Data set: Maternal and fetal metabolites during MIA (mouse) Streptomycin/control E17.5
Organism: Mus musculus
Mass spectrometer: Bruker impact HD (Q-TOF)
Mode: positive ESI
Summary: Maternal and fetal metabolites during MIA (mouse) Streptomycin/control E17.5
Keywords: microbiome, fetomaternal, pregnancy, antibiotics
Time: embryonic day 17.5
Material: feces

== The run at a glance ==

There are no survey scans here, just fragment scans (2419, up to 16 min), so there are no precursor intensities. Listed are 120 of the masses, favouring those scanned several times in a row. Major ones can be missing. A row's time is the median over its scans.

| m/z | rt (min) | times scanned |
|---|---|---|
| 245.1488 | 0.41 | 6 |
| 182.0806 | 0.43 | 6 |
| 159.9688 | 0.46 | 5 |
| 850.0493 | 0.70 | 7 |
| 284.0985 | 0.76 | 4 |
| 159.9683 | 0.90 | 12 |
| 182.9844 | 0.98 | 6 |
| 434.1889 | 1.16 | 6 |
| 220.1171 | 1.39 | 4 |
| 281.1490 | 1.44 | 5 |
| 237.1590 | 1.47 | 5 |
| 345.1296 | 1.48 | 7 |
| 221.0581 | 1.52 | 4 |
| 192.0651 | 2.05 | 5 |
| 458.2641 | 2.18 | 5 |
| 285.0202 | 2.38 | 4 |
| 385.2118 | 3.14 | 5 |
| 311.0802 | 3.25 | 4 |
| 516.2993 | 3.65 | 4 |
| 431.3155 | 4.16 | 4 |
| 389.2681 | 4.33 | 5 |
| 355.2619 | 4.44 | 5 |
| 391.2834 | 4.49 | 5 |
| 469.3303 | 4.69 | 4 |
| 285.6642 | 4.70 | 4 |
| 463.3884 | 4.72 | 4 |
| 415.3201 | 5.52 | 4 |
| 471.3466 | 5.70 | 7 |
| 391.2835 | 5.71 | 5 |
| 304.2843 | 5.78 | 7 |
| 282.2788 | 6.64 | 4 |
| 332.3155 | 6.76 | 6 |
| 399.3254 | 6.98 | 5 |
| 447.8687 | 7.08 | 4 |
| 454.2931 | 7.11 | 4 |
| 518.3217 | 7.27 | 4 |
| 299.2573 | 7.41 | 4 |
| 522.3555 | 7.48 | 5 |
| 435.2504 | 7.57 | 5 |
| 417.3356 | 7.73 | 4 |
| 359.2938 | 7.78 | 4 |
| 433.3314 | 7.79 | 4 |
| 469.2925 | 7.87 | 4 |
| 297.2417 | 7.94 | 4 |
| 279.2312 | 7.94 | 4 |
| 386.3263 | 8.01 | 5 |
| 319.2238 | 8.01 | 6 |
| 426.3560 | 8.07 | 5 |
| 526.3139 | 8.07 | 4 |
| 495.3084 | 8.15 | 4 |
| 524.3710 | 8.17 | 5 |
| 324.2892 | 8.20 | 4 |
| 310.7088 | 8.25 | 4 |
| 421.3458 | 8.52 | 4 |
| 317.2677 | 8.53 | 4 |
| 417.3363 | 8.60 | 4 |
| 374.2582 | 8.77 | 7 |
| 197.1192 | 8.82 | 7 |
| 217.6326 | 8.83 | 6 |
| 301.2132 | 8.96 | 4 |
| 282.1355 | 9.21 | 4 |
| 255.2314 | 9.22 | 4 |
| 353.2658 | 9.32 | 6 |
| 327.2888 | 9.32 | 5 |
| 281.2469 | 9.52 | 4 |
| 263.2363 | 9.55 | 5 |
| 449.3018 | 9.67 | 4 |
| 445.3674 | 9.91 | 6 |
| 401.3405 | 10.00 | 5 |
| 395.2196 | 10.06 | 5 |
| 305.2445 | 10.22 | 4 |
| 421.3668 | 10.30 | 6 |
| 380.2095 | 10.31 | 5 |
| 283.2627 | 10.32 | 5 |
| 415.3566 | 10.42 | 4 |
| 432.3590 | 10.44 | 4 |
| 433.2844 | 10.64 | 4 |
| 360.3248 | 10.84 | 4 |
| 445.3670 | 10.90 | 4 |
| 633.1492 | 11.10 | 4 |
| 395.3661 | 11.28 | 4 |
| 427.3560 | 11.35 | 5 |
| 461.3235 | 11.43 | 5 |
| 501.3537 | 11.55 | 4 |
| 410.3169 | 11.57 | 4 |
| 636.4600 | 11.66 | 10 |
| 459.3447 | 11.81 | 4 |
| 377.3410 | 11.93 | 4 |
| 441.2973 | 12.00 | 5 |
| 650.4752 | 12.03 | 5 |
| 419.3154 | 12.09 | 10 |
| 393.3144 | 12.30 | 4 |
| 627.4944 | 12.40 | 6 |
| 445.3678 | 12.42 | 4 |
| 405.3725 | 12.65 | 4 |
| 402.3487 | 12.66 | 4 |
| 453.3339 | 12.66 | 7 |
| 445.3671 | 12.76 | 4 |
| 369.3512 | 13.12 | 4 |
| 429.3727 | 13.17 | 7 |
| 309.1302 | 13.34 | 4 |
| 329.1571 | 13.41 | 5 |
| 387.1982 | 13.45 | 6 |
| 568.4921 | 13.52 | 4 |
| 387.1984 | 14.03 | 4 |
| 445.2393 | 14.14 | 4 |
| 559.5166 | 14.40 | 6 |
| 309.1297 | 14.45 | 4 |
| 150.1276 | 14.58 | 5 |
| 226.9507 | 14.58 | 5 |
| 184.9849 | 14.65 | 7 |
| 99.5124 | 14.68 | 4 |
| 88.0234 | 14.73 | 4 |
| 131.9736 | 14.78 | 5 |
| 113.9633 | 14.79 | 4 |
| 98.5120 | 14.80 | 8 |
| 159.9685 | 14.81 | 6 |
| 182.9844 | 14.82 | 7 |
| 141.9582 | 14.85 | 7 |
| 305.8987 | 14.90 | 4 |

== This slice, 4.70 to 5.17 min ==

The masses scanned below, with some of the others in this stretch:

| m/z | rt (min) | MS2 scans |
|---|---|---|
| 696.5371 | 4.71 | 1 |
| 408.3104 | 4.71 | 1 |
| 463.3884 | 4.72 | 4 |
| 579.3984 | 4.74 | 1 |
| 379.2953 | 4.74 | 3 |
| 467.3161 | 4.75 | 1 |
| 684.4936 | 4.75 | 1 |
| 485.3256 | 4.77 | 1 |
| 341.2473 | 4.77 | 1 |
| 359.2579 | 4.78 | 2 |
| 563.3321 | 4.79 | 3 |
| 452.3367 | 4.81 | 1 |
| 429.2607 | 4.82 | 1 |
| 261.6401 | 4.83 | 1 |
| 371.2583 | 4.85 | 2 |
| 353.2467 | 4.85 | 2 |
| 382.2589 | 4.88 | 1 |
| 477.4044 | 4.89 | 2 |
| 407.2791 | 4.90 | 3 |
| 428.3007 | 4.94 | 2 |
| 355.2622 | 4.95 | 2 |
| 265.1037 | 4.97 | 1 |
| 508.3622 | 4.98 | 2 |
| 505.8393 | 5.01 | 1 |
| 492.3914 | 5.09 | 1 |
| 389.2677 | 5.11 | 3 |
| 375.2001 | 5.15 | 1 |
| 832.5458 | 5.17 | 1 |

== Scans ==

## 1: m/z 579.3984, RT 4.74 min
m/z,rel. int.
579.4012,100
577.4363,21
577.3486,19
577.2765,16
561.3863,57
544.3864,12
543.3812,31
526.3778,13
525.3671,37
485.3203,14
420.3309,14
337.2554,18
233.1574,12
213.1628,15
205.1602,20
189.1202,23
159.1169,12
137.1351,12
Best ion formula, uncertain: C32H55N2O7+.

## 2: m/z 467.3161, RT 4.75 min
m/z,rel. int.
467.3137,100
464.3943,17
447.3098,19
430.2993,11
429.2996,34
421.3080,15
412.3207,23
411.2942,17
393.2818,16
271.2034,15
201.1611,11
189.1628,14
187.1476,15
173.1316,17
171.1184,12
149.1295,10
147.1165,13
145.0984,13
Best ion formula, uncertain: C30H43O4+. This scan alone may not settle the call.

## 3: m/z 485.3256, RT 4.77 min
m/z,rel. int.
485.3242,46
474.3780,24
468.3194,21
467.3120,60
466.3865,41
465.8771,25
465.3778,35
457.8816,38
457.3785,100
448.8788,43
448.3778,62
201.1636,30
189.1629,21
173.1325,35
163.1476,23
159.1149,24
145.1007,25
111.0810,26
Composition C30H45O5+; not identified further. Some main peaks are unassigned, so the spectrum may be mixed.

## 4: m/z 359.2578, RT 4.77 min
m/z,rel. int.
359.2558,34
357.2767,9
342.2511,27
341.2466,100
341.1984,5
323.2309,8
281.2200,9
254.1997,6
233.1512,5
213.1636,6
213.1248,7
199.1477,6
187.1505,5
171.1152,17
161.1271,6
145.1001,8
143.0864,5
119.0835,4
Composition C23H35O3+; not identified further. This scan alone may not settle the call. Estimated probability 0.96.
Peak formulas, by exact mass:
- 145.1001 C11H13+
- 199.1477 C15H19+
- 213.1636 C16H21+
- 341.2466 C23H33O2+ (loss of H2O)
- 359.2558 C23H35O3+ (precursor)
Candidates, with the chance of each:
- Norcholic acid, CC(CC(=O)O)C1CCC2C3C(O)CC4CC(O)CCC4(C)C3CC(O)C12C as [M+H-2H2O]+: 13%
- CC(CC(=O)O)C1CCC2C3C=CC4CC(O)CCC4(C)C3CC(O)C12C as [M+H-H2O]+: 5%
- not listed: 82%

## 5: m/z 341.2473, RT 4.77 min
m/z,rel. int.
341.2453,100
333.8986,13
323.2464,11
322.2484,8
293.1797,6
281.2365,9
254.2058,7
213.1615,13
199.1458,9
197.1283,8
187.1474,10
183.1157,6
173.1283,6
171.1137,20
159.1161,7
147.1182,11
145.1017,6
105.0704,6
Composition C23H33O2+; not identified further.

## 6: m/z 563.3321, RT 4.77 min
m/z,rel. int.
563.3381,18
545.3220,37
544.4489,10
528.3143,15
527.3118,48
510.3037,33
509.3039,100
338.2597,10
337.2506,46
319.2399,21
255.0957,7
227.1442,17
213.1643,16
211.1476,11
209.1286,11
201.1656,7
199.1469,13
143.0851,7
Mass differences fit H2O to 545.3220, 2 H2O to 527.3118. Fragments with one fitting formula: 143.0851 C11H11+. No formula scored well. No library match.

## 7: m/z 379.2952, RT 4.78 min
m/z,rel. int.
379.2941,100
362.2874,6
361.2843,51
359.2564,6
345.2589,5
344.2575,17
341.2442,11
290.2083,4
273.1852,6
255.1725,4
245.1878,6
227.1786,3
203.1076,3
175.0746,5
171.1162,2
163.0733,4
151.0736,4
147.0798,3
C22H39N2O3+; most likely C22H38N2O3 as [M+H]+. No structure assigned. This scan alone may not settle the call. Estimated probability 0.75.
Peak formulas, by exact mass:
- 147.0798 C10H11O+
- 171.1162 C13H15+
- 175.0746 C11H11O2+
- 344.2575 C22H34NO2+ (loss of H2O + NH3)
- 361.2843 C22H37N2O2+ (loss of H2O)
- 379.2941 C22H39N2O3+ (precursor)

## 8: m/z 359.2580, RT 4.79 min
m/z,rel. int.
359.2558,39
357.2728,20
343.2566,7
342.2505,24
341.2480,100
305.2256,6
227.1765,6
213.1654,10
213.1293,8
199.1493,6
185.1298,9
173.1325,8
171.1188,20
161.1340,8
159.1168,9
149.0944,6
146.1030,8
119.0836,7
Composition C23H35O3+; not identified further. This scan alone may not settle the call.

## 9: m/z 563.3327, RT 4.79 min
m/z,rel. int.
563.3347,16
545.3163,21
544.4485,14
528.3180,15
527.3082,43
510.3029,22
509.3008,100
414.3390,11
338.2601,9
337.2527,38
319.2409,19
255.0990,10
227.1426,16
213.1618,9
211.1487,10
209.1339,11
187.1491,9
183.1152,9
Mass differences fit 3 H2O to 509.3008. No formula scored well. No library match.

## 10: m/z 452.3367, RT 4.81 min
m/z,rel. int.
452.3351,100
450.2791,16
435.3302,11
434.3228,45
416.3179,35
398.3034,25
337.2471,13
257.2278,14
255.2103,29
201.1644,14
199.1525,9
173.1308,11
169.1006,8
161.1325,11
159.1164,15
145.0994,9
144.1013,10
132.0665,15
C26H46NO5+; most likely C26H45NO5 as [M+H]+. No structure assigned.

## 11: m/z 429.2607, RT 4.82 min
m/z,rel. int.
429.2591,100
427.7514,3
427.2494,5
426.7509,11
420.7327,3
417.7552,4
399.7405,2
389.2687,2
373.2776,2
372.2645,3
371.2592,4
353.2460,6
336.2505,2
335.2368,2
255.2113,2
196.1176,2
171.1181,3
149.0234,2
Best ion formula, uncertain: C24H38NaO5+.

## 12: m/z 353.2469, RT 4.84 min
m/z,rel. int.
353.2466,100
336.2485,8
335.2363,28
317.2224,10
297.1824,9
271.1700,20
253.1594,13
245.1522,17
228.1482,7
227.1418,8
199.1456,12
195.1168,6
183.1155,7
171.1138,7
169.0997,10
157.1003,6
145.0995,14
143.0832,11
Best ion formula, uncertain: C24H33O2+. Possibly formed in the source.

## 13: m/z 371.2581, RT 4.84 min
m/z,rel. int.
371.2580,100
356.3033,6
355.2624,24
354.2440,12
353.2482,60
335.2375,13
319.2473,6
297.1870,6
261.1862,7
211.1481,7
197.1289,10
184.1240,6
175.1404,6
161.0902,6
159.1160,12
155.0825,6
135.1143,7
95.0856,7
Composition C24H35O3+; not identified further.

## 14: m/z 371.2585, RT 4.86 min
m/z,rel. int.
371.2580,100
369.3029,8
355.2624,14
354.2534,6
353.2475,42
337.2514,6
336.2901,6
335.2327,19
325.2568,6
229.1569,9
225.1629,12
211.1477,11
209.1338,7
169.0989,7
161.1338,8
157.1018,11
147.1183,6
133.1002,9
Best ion formula, uncertain: C24H35O3+.

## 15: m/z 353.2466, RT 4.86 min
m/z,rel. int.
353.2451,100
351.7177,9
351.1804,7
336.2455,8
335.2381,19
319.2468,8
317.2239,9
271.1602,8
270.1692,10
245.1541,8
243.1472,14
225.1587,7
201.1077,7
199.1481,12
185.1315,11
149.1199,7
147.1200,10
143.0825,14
Best ion formula, uncertain: C24H33O2+. Possibly formed in the source.

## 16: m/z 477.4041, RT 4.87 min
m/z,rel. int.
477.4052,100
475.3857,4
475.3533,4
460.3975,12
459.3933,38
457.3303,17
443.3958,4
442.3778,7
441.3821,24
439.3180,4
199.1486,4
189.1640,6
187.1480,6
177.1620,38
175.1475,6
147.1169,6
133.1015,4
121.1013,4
Best ion formula, uncertain: C29H53N2O3+. This scan alone may not settle the call. Estimated probability 0.74.
Peak formulas, by exact mass:
- 121.1013 C9H13+
- 133.1015 C10H13+
- 147.1169 C11H15+
- 175.1475 C13H19+
- 187.1480 C14H19+
- 189.1640 C14H21+
- 199.1486 C15H19+
- 441.3821 C29H49N2O+ (loss of 2 H2O)
- 459.3933 C29H51N2O2+ (loss of H2O)
- 477.4052 C29H53N2O3+ (precursor)

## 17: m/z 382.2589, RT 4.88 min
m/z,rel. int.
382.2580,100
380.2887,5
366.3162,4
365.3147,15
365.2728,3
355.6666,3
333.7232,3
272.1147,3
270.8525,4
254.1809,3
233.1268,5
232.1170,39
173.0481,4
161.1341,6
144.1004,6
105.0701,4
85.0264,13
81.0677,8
Fragments with one fitting formula: 105.0701 C8H9+. No formula scored well. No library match.

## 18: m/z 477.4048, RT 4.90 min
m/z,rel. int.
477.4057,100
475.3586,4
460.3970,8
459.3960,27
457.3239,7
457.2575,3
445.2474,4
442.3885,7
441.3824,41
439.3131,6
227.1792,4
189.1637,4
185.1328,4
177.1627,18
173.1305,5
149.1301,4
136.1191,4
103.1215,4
C29H53N2O3+; most likely C29H52N2O3 as [M+H]+. No structure assigned.

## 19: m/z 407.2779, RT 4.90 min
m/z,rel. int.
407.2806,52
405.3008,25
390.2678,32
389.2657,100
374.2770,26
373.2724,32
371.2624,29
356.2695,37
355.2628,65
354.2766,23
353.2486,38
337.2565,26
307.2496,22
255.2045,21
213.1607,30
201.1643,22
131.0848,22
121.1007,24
Fragments with one fitting formula: 131.0848 C10H11+, 121.1007 C9H13+. No formula scored well. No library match.

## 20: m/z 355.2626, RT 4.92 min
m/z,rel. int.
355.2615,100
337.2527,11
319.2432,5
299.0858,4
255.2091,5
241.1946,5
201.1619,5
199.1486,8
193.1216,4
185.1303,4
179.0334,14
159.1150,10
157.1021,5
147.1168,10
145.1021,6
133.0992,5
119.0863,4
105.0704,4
Composition C24H35O2+; not identified further.

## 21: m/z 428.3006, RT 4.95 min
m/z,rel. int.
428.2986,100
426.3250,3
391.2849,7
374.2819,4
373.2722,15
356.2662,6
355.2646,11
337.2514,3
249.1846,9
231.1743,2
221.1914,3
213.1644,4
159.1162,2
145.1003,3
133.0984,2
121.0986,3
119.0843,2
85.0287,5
Best ion formula, uncertain: C23H42NO6+. This spectrum alone may not be enough to confirm it.

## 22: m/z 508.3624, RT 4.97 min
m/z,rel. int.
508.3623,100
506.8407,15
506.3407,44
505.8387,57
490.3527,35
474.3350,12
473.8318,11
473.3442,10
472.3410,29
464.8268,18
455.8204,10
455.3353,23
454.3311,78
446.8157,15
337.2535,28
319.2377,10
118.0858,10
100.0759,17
Tentatively Val-CA, CC(C)C(NC(=O)CCC(C)C1CCC2C3C(O)CC4CC(O)CCC4(C)C3CC(O)C12C)C(=O)O or a related isomer (C29H49NO6, [M+H]+).

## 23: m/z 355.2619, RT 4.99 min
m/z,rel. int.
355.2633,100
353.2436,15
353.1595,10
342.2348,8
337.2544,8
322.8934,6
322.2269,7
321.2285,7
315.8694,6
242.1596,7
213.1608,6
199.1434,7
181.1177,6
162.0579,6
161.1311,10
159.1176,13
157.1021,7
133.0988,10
Composition C24H35O2+; not identified further. This scan alone may not settle the call.

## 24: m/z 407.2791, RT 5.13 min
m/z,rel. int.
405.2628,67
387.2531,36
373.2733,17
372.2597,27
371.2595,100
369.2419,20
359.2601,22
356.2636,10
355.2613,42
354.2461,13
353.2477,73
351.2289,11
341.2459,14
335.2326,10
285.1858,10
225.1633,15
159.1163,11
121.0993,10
C24H39O5+; most likely C24H38O5 as [M+H]+. No structure assigned.

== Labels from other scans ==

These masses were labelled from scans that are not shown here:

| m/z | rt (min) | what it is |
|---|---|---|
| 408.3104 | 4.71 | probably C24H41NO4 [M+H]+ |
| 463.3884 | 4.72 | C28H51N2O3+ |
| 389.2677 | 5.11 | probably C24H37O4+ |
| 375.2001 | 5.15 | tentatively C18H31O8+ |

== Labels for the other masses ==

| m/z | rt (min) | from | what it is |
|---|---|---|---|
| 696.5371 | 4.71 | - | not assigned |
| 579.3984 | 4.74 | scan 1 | tentatively C32H55N2O7+ |
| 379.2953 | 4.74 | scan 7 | probably C22H38N2O3 [M+H]+ |
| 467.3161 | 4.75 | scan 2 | tentatively C30H43O4+ |
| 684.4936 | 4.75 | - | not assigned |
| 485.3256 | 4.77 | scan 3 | probably C30H45O5+ (the spectrum may be mixed) |
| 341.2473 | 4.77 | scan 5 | probably C23H33O2+ |
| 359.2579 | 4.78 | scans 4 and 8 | probably C23H35O3+ |
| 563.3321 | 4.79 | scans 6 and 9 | not assigned |
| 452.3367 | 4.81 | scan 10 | probably C26H45NO5 [M+H]+ |
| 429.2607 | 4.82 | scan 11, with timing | probably [M+Na]+ of the molecule that gives 407.2791 (C24H38O5) |
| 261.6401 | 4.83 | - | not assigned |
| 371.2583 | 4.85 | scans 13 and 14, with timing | probably [M+H-2H2O]+ of the molecule that gives 407.2791 (C24H38O5) |
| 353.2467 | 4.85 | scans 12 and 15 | tentatively C24H33O2+ |
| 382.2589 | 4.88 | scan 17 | not assigned |
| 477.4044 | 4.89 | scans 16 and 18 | probably C29H52N2O3 [M+H]+ |
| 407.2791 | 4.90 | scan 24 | probably C24H38O5 [M+H]+ |
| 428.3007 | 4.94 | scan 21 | tentatively C23H42NO6+ |
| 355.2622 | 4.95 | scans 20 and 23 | probably C24H35O2+ |
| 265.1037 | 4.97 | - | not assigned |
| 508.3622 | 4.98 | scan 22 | tentatively Val-CA or an isomer, C29H49NO6 [M+H]+ |
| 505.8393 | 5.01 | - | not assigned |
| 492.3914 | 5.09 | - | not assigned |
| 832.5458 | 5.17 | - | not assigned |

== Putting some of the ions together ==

- At 4.90 min, 3 masses probably come from one molecule, C24H38O5: 407.2791 [M+H]+, 429.2607 [M+Na]+ and 371.2583 [M+H-2H2O]+.